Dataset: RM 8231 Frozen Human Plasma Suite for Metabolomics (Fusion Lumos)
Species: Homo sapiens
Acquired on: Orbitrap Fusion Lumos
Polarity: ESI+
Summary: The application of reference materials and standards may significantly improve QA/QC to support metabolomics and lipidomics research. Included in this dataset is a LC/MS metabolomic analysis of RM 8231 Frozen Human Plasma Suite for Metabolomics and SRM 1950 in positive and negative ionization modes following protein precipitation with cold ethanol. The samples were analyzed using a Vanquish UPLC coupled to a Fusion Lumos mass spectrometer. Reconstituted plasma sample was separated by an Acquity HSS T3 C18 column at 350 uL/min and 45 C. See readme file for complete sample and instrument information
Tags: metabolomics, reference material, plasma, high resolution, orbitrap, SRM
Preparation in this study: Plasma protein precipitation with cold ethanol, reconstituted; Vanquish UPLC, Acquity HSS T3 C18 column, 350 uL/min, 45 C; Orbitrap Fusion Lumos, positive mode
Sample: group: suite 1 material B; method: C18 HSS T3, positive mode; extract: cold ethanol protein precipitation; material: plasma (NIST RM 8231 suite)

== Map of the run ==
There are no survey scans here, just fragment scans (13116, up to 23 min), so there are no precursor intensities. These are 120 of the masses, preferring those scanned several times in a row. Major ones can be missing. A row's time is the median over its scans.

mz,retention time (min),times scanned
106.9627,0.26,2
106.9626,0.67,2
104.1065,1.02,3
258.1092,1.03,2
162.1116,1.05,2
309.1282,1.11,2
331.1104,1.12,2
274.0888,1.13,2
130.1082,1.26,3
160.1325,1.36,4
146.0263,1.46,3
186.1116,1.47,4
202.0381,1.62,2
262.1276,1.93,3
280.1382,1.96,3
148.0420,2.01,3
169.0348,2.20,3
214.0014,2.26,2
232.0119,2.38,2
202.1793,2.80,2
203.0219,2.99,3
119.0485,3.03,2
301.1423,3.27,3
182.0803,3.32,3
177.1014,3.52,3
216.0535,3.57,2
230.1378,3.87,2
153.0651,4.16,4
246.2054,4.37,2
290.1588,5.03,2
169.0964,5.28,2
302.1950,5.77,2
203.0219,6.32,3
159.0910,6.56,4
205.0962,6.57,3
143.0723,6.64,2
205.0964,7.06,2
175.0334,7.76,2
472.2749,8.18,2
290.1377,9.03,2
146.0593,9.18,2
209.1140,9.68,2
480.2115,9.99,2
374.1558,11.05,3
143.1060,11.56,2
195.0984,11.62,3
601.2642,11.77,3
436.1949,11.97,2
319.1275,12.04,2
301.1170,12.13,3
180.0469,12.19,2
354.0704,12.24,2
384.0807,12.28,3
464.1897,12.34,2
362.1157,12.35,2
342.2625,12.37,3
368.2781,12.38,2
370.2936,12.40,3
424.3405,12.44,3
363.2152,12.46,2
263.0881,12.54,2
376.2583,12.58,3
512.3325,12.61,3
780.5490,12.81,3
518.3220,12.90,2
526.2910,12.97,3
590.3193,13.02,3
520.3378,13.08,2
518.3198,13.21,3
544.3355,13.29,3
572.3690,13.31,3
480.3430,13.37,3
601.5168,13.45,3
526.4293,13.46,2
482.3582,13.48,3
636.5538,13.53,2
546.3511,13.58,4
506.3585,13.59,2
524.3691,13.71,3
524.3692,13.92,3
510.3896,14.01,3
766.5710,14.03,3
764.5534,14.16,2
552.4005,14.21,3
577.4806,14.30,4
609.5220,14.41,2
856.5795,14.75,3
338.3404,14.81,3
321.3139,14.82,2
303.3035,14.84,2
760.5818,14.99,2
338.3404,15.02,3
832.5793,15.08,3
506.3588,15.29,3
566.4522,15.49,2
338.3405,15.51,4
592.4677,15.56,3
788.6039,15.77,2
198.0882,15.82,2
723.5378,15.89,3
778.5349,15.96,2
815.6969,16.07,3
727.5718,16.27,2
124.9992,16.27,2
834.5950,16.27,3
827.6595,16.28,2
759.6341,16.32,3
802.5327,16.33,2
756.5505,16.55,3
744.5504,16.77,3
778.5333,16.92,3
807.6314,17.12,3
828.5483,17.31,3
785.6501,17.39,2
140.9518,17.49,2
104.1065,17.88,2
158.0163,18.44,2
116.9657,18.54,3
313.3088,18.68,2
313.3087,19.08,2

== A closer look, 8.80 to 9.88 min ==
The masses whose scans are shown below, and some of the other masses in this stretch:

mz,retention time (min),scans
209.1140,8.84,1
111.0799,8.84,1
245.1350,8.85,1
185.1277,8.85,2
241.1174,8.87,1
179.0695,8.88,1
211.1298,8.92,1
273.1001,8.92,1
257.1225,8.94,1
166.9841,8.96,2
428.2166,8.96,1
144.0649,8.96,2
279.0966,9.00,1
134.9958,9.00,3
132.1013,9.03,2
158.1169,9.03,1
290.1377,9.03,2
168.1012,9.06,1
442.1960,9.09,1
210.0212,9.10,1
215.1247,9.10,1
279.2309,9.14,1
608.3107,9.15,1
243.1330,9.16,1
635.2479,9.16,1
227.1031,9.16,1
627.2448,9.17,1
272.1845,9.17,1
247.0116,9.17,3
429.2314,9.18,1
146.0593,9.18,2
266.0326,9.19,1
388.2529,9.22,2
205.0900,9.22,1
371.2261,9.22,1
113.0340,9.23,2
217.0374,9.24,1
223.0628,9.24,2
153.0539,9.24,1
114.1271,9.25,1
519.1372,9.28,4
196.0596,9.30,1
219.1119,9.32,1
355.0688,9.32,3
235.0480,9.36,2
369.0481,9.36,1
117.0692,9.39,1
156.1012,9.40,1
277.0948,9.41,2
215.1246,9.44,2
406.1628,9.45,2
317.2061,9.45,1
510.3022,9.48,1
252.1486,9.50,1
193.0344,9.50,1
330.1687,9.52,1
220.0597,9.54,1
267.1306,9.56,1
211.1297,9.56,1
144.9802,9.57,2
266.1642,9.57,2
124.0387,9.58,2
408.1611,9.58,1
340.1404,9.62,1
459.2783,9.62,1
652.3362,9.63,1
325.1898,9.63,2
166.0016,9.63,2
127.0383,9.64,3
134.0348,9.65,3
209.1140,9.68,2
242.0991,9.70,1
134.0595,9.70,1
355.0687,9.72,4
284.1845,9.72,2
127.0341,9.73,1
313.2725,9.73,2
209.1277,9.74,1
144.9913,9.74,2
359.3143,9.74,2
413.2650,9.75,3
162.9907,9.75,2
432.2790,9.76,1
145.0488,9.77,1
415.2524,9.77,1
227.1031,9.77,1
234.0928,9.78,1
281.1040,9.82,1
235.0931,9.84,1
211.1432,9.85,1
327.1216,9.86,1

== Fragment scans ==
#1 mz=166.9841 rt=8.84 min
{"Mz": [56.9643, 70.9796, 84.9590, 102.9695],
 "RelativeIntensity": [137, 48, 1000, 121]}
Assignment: Likely inorganic or metal-containing ion. Estimated probability 0.80.

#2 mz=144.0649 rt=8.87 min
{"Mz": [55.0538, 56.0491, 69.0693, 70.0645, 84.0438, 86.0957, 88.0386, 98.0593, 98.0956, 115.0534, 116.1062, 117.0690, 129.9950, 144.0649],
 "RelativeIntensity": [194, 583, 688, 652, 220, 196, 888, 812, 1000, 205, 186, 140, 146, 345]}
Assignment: Composition C6H10NO3+; not identified further. Estimated probability 0.98.
Annotated peaks:
m/z 55.0538 C4H7+ (loss of C2H3NO3)
m/z 56.0491 C3H6N+ (loss of C3H4O3)
m/z 69.0693 C5H9+ (loss of CHNO3)
m/z 70.0645 C4H8N+ (loss of C2H2O3)
m/z 84.0438 C4H6NO+ (loss of C2H4O2)
m/z 88.0386 C3H6NO2+ (loss of C3H4O)
m/z 98.0593 C5H8NO+ (loss of CH2O2)
m/z 144.0649 C6H10NO3+ precursor

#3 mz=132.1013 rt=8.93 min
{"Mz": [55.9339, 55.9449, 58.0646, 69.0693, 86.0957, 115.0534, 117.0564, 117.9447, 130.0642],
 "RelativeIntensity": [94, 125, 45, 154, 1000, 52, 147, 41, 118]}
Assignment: [M+H]+ of C6H13NO2; a weak lead is Isoleucine, CCC(C)C(N)C(=O)O or something close to it. Estimated probability 0.53. Likely class: Carboxylic acids and derivatives.
Annotated peaks:
m/z 58.0646 C3H8N+ (loss of C3H6O2)
m/z 69.0693 C5H9+ (loss of CH5NO2)
m/z 86.0957 C5H12N+ (loss of CH2O2)

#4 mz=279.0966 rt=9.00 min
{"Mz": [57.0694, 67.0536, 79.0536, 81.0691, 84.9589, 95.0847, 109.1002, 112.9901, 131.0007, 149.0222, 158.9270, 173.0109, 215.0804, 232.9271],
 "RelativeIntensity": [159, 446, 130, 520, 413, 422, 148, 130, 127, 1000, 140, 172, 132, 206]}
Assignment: Precursor loses CH2O2 + H2O to 215.0804. By mass alone: 109.1002 C8H13+, 95.0847 C7H11+, 81.0691 C6H9+, 79.0536 C6H7+, 67.0536 C5H7+, 57.0694 C4H9+. Formula candidates: C13H15N2O5+ 0.28. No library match.

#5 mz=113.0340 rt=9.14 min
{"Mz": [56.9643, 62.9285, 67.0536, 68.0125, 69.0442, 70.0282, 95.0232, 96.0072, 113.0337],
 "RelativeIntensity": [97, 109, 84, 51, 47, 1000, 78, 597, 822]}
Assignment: Tentatively Uracil, O=c1cc[nH]c(=O)[nH]1 (C4H4N2O2, [M+H]+). Estimated probability 0.61. Likely class: Diazines.
Annotated peaks:
m/z 68.0125 C3H2NO+ (loss of CH3NO)
m/z 69.0442 C3H5N2+ (loss of CO2)
m/z 70.0282 C3H4NO+ (loss of HNCO)
m/z 95.0232 C4H3N2O+ (loss of H2O)
m/z 96.0072 C4H2NO2+ (loss of NH3)
m/z 113.0337 C4H5N2O2+ precursor
Candidates for C4H4N2O2 [M+H]+, with the chance of each:
0.61 Uracil, O=c1cc[nH]c(=O)[nH]1
0.39 not listed

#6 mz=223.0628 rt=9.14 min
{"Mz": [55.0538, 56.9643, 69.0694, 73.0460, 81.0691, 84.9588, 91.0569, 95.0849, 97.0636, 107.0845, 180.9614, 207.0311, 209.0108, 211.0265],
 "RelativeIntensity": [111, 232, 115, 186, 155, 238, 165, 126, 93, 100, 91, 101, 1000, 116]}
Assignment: By mass alone: 107.0845 C8H11+, 95.0849 C7H11+, 81.0691 C6H9+, 69.0694 C5H9+, 55.0538 C4H7+. No formula scored well. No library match.

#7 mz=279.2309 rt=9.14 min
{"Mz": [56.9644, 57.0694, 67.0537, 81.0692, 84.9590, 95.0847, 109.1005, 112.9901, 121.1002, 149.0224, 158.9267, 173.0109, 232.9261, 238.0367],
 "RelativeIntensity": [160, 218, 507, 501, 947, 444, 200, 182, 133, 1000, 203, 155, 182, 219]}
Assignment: Ion formula probably C18H31O2+. Much of the strong signal is not assigned to this ion.

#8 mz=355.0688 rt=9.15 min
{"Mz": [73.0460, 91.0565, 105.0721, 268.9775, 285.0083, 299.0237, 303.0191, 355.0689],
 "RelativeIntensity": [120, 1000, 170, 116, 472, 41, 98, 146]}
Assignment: Likely siloxane background ion. Estimated probability 0.95.

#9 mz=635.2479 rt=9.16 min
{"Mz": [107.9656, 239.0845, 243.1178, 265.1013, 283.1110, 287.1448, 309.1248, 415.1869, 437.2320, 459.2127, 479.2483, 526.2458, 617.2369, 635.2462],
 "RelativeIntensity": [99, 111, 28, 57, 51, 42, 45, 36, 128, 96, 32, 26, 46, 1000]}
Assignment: Formula candidates: C31H38F3N4O5S+ 0.82; C31H40N4NaO7S+ 0.17. The first would be C31H37F3N4O5S as [M+H]+. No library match.

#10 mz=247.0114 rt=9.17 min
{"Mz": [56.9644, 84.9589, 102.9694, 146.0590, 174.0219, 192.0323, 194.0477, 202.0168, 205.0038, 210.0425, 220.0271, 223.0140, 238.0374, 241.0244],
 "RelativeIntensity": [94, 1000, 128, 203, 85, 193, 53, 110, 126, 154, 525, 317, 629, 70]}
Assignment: Probably not a sample metabolite as such: calcium adduct ion, CaC8H10NO4Na+. Estimated probability 0.55.

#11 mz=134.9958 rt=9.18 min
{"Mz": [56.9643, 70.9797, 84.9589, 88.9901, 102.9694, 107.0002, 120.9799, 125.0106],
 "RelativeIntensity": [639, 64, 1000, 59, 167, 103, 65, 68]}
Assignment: Probably not a sample metabolite as such: calcium adduct ion, CaC2H7O4+. Estimated probability 0.78.

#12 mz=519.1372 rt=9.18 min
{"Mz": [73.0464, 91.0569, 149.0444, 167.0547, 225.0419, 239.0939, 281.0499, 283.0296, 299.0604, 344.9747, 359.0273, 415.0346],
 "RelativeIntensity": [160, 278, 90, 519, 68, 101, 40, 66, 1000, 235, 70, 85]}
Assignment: Likely siloxane background ion. Estimated probability 0.95.

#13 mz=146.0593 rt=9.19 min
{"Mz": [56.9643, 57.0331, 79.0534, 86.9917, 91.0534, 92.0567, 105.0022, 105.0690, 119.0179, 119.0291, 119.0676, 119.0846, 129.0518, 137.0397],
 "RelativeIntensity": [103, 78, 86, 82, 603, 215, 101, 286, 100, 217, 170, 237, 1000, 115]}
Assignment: Composition C9H8NO+; not identified further. This scan alone may not settle the call. Much of the strong signal is not assigned to this ion.

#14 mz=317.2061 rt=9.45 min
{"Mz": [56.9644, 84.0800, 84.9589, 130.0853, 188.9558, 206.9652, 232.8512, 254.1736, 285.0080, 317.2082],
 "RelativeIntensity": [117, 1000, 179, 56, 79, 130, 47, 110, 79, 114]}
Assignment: By mass alone: 130.0853 C6H12NO2+, 84.0800 C5H10N+. Formula candidates: C15H29N2O5+ 0.27. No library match.

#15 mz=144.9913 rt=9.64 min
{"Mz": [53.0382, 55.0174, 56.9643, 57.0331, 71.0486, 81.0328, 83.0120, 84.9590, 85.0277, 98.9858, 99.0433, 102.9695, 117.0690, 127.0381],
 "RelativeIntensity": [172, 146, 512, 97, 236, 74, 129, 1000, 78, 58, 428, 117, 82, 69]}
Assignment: By mass alone: 83.0120 C4H3O2+. No formula scored well. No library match.

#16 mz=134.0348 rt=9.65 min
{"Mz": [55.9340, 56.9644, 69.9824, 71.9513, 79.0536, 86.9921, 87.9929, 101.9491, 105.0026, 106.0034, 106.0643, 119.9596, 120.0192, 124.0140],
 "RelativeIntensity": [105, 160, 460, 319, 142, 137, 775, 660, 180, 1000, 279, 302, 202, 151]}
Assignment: Precursor loses C2H4 to 106.0034, C2H6O to 87.9929. By mass alone: 79.0536 C6H7+. No formula scored well. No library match.

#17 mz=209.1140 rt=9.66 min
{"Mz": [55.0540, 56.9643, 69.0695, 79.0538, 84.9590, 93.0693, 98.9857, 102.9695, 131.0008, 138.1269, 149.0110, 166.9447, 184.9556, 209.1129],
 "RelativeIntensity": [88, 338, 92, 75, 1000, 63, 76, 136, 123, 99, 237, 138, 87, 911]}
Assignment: Composition C10H18NaO3+; not identified further. Much of the strong signal is not assigned to this ion.

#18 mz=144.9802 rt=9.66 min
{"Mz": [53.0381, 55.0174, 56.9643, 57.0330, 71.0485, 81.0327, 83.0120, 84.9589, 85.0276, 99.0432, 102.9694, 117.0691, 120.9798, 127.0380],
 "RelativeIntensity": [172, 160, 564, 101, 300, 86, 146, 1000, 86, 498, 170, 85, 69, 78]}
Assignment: Precursor loses C2H2O to 102.9694, C2H4O2 to 84.9589. By mass alone: 83.0120 C4H3O2+. No formula scored well. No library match.

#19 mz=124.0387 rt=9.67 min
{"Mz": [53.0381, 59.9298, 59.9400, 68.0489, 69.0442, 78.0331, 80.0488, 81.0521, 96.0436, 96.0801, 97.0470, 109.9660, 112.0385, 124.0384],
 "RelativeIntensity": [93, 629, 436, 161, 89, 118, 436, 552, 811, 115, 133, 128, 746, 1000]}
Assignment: Ion C6H6NO2+, likely [M+H]+ of C6H5NO2; structure open. Estimated probability 0.72.
Annotated peaks:
m/z 53.0381 C4H5+ (loss of C2HNO2)
m/z 68.0489 C4H6N+ (loss of C2O2)
m/z 78.0331 C5H4N+ (loss of CH2O2)
m/z 80.0488 C5H6N+ (loss of CO2)
m/z 96.0436 C5H6NO+ (loss of CO)
m/z 124.0384 C6H6NO2+ precursor
Candidates for C6H5NO2 [M+H]+, with the chance of each:
0.22 nicotinic acid, O=C(O)c1cccnc1
0.11 5-hydroxypyridine-2-carbaldehyde, O=Cc1ccc(O)cn1
0.67 not listed

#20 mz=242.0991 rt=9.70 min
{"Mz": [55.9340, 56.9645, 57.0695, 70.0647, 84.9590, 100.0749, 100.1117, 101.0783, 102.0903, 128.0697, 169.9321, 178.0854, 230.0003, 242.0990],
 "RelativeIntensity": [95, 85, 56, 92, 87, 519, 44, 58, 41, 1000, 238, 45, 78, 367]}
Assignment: By mass alone: 128.0697 C6H10NO2+, 100.0749 C5H10NO+, 70.0647 C4H8N+, 57.0695 C4H9+. Formula candidates: C9H17NNaO5+ 0.13. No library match.

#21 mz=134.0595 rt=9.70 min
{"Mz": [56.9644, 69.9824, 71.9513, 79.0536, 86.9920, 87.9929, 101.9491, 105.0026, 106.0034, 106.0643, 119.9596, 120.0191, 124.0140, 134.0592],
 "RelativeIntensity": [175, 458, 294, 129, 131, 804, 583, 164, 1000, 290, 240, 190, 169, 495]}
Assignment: Composition C8H8NO+; not identified further. Another ion of the same compound would help confirm this. Much of the strong signal is not assigned to this ion.

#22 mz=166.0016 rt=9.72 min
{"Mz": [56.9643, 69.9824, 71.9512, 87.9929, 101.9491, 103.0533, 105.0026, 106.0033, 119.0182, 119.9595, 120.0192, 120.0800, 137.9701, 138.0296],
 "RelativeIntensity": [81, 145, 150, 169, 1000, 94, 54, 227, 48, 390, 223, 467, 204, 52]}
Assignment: Likely inorganic or metal-containing ion. This scan alone may not settle the call. Estimated probability 0.78.

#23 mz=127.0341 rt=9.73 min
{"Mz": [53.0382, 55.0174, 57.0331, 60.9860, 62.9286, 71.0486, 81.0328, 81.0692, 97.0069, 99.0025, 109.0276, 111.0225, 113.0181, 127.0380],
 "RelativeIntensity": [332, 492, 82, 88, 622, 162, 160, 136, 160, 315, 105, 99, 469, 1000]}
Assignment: Precursor loses C2H4 to 99.0025. By mass alone: 71.0486 C4H7O+. No formula scored well. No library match.

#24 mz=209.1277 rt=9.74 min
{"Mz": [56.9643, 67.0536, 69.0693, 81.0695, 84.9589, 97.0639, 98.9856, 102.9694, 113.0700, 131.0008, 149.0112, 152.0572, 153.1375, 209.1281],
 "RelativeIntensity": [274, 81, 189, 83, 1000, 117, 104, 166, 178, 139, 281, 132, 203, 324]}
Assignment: Ion formula probably C11H17N2O2+. Much of the strong signal is not assigned to this ion.

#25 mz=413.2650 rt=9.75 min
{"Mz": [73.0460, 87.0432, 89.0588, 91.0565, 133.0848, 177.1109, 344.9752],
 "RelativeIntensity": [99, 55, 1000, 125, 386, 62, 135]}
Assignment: [M+Na]+ of C24H38O4; a weak lead is Dioctyl Phthalate, CCCCCCCCOC(=O)c1ccccc1C(=O)OCCCCCCCC or something close to it. This scan alone may not settle the call. Estimated probability 0.53.
Annotated peaks:
m/z 87.0432 C4H7O2+

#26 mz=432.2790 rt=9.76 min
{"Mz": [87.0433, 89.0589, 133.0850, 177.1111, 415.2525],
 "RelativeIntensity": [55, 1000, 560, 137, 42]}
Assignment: [M+NH4]+ of C18H38O10, probably Nonaethylene glycol, OCCOCCOCCOCCOCCOCCOCCOCCOCCO. Estimated probability 0.88. Likely class: Organooxygen compounds.
Annotated peaks:
m/z 87.0433 C4H7O2+
m/z 89.0589 C4H9O2+ (piece *CCOCCO)
m/z 133.0850 C6H13O3+ (piece *CCOCCOCCO)
m/z 177.1111 C8H17O4+ (piece *CCOCCOCCOCCO)
Candidates for C18H38O10 [M+NH4]+, with the chance of each:
0.88 Nonaethylene glycol, OCCOCCOCCOCCOCCOCCOCCOCCOCCO
0.12 not listed

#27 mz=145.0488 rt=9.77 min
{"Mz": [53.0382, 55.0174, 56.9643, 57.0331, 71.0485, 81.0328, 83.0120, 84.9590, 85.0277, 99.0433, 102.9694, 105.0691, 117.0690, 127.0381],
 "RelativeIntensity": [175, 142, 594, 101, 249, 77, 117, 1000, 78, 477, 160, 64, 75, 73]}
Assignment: Composition C6H9O4+; not identified further. Much of the strong signal is not assigned to this ion.

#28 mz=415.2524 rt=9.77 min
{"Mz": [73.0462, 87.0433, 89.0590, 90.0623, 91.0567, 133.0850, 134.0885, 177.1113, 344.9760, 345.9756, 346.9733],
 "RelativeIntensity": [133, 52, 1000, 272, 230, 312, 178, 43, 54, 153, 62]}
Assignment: Elutes with scan 26, and together they fit one molecule, C18H38O10, as [M+NH4]+ there and [M+H]+ here. Tentatively Nonaethylene glycol, OCCOCCOCCOCCOCCOCCOCCOCCOCCO (C18H38O10, [M+H]+). Estimated probability 0.56.
Annotated peaks:
m/z 87.0433 C4H7O2+
m/z 89.0590 C4H9O2+
m/z 133.0850 C6H13O3+
m/z 177.1113 C8H17O4+
Candidates for C18H38O10 [M+H]+, with the chance of each:
0.56 Nonaethylene glycol, OCCOCCOCCOCCOCCOCCOCCOCCOCCO
0.44 not listed

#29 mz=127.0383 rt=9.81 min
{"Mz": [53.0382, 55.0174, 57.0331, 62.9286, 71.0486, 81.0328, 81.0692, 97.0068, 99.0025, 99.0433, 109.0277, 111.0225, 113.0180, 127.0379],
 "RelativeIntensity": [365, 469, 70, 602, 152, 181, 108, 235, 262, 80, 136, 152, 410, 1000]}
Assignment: Ion formula probably C6H7O3+.

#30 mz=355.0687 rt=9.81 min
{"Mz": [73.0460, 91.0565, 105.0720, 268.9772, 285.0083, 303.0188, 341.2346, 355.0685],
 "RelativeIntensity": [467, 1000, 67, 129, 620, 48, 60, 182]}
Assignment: Likely siloxane background ion. Estimated probability 0.95.

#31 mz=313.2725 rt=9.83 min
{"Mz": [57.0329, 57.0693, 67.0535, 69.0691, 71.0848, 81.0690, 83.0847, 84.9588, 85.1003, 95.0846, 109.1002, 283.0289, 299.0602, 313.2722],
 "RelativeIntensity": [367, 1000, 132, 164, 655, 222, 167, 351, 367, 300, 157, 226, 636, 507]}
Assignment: Tentatively the lipid MG 16:0 (C19H38O4, [M+H-H2O]+). Estimated probability 0.63.
Annotated peaks:
m/z 57.0329 C3H5O+
m/z 57.0693 C4H9+
m/z 67.0535 C5H7+
m/z 69.0691 C5H9+
m/z 71.0848 C5H11+
m/z 81.0690 C6H9+
m/z 83.0847 C6H11+
m/z 85.1003 C6H13+
m/z 95.0846 C7H11+
m/z 109.1002 C8H13+
m/z 313.2722 C19H37O3+ precursor

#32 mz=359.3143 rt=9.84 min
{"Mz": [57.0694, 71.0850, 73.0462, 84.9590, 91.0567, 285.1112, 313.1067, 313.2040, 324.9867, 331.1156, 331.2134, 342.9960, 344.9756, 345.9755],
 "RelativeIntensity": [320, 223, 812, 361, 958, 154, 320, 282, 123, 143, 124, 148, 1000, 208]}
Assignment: Composition C21H43O4+; not identified further. Much of the strong signal is not assigned to this ion.

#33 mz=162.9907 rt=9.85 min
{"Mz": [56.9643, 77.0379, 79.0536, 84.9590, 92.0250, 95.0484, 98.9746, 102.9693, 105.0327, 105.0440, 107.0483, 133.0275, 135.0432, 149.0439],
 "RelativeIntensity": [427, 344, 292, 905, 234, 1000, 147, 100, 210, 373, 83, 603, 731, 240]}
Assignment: Probably not a sample metabolite as such: calcium adduct ion, CaC3H7O5+. Estimated probability 0.51.

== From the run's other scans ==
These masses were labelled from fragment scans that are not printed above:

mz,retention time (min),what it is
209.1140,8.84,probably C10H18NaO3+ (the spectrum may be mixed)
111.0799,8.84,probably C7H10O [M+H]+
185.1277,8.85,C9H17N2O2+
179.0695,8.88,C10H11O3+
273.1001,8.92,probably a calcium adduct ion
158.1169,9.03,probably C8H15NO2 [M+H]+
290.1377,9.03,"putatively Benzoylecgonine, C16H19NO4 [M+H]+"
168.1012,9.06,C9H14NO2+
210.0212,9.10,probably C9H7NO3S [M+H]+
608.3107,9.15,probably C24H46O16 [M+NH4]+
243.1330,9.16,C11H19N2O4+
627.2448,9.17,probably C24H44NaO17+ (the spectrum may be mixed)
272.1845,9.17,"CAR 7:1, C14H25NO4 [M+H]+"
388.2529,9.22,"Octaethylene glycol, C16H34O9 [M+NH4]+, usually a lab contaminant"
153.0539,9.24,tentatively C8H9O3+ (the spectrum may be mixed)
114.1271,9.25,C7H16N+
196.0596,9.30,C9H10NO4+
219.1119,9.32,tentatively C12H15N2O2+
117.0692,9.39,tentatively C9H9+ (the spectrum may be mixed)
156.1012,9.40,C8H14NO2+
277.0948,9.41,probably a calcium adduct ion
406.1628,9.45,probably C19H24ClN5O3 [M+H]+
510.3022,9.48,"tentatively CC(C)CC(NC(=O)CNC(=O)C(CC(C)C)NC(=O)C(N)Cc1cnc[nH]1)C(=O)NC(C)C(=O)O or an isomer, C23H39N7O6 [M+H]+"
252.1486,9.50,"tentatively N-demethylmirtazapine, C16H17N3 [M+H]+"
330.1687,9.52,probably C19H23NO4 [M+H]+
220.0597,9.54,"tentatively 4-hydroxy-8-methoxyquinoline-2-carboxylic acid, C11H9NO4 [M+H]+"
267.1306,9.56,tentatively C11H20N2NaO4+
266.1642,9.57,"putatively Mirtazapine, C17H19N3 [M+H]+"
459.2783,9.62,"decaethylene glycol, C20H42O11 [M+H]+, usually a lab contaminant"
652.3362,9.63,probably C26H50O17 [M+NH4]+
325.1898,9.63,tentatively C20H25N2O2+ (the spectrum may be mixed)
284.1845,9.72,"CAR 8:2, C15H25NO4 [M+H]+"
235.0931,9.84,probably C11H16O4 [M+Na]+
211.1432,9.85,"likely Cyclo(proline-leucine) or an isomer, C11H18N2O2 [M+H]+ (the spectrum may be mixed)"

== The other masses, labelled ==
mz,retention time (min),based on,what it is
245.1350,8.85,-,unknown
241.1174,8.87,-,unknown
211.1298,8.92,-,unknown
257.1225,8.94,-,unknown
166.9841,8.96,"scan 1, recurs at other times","probably an inorganic or metal-containing ion (perhaps background, or a peak's tail)"
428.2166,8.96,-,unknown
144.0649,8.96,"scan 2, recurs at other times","C6H10NO3+ (perhaps background, or a peak's tail)"
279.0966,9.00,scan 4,unknown
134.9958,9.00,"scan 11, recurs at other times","probably a calcium adduct ion (perhaps background, or a peak's tail)"
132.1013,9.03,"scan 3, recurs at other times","tentatively Isoleucine or an isomer, C6H13NO2 [M+H]+ (perhaps background, or a peak's tail)"
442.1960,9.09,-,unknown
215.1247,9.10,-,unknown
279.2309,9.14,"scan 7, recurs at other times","tentatively C18H31O2+ (the spectrum may be mixed) (perhaps background, or a peak's tail)"
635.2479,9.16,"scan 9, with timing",probably [M+2Na-H]+ of the molecule that gives 608.3107 (C24H46O16)
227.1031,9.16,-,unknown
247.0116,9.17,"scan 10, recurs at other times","probably a calcium adduct ion (perhaps background, or a peak's tail)"
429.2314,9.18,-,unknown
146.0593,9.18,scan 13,probably C9H8NO+ (the spectrum may be mixed)
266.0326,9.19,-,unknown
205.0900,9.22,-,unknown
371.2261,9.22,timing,"probably [M+H]+ of the molecule that gives 388.2529 (Octaethylene glycol), usually a lab contaminant"
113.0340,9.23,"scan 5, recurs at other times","tentatively Uracil, C4H4N2O2 [M+H]+ (perhaps background, or a peak's tail)"
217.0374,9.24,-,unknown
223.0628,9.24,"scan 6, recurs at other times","unknown (perhaps background, or a peak's tail)"
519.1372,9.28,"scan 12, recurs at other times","probably a siloxane background ion (perhaps background, or a peak's tail)"
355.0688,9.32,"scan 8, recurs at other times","probably a siloxane background ion (perhaps background, or a peak's tail)"
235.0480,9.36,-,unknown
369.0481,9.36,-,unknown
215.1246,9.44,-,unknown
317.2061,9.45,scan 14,unknown
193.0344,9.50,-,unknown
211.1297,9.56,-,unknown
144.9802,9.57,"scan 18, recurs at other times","unknown (perhaps background, or a peak's tail)"
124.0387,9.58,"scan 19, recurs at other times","probably C6H5NO2 [M+H]+ (perhaps background, or a peak's tail)"
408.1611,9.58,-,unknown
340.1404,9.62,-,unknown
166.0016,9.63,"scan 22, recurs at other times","probably an inorganic or metal-containing ion (perhaps background, or a peak's tail)"
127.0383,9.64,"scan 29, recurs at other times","tentatively C6H7O3+ (perhaps background, or a peak's tail)"
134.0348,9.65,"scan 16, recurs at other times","unknown (perhaps background, or a peak's tail)"
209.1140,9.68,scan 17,probably C10H18NaO3+ (the spectrum may be mixed)
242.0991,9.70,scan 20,unknown
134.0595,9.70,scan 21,probably C8H8NO+ (the spectrum may be mixed)
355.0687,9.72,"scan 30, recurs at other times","probably a siloxane background ion (perhaps background, or a peak's tail)"
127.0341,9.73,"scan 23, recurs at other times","unknown (perhaps background, or a peak's tail)"
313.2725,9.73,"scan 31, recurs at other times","tentatively MG 16:0, C19H38O4 [M+H-H2O]+ (perhaps background, or a peak's tail)"
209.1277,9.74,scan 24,tentatively C11H17N2O2+ (the spectrum may be mixed)
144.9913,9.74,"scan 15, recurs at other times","unknown (perhaps background, or a peak's tail)"
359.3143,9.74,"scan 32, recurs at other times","probably C21H43O4+ (the spectrum may be mixed) (perhaps background, or a peak's tail)"
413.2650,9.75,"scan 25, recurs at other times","tentatively Dioctyl Phthalate or an isomer, C24H38O4 [M+Na]+, usually a lab contaminant (perhaps background, or a peak's tail)"
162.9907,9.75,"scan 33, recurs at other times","probably a calcium adduct ion (perhaps background, or a peak's tail)"
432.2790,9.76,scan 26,"likely Nonaethylene glycol, C18H38O10 [M+NH4]+, usually a lab contaminant"
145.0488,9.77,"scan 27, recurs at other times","probably C6H9O4+ (the spectrum may be mixed) (perhaps background, or a peak's tail)"
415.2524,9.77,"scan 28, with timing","probably [M+H]+ of the molecule that gives 432.2790 (likely Nonaethylene glycol), usually a lab contaminant"
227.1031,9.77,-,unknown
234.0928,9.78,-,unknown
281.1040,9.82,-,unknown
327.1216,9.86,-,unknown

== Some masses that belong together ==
- At 9.15 min, 2 masses probably come from one molecule, C24H46O16: 608.3107 [M+NH4]+ and 635.2479 [M+2Na-H]+.
- At 9.22 min, 2 masses probably come from one molecule, Octaethylene glycol (C16H34O9), usually a lab contaminant: 388.2529 [M+NH4]+ and 371.2261 [M+H]+.
- At 9.76 min, 2 masses probably come from one molecule, likely Nonaethylene glycol (C18H38O10), usually a lab contaminant: 432.2790 [M+NH4]+ and 415.2524 [M+H]+.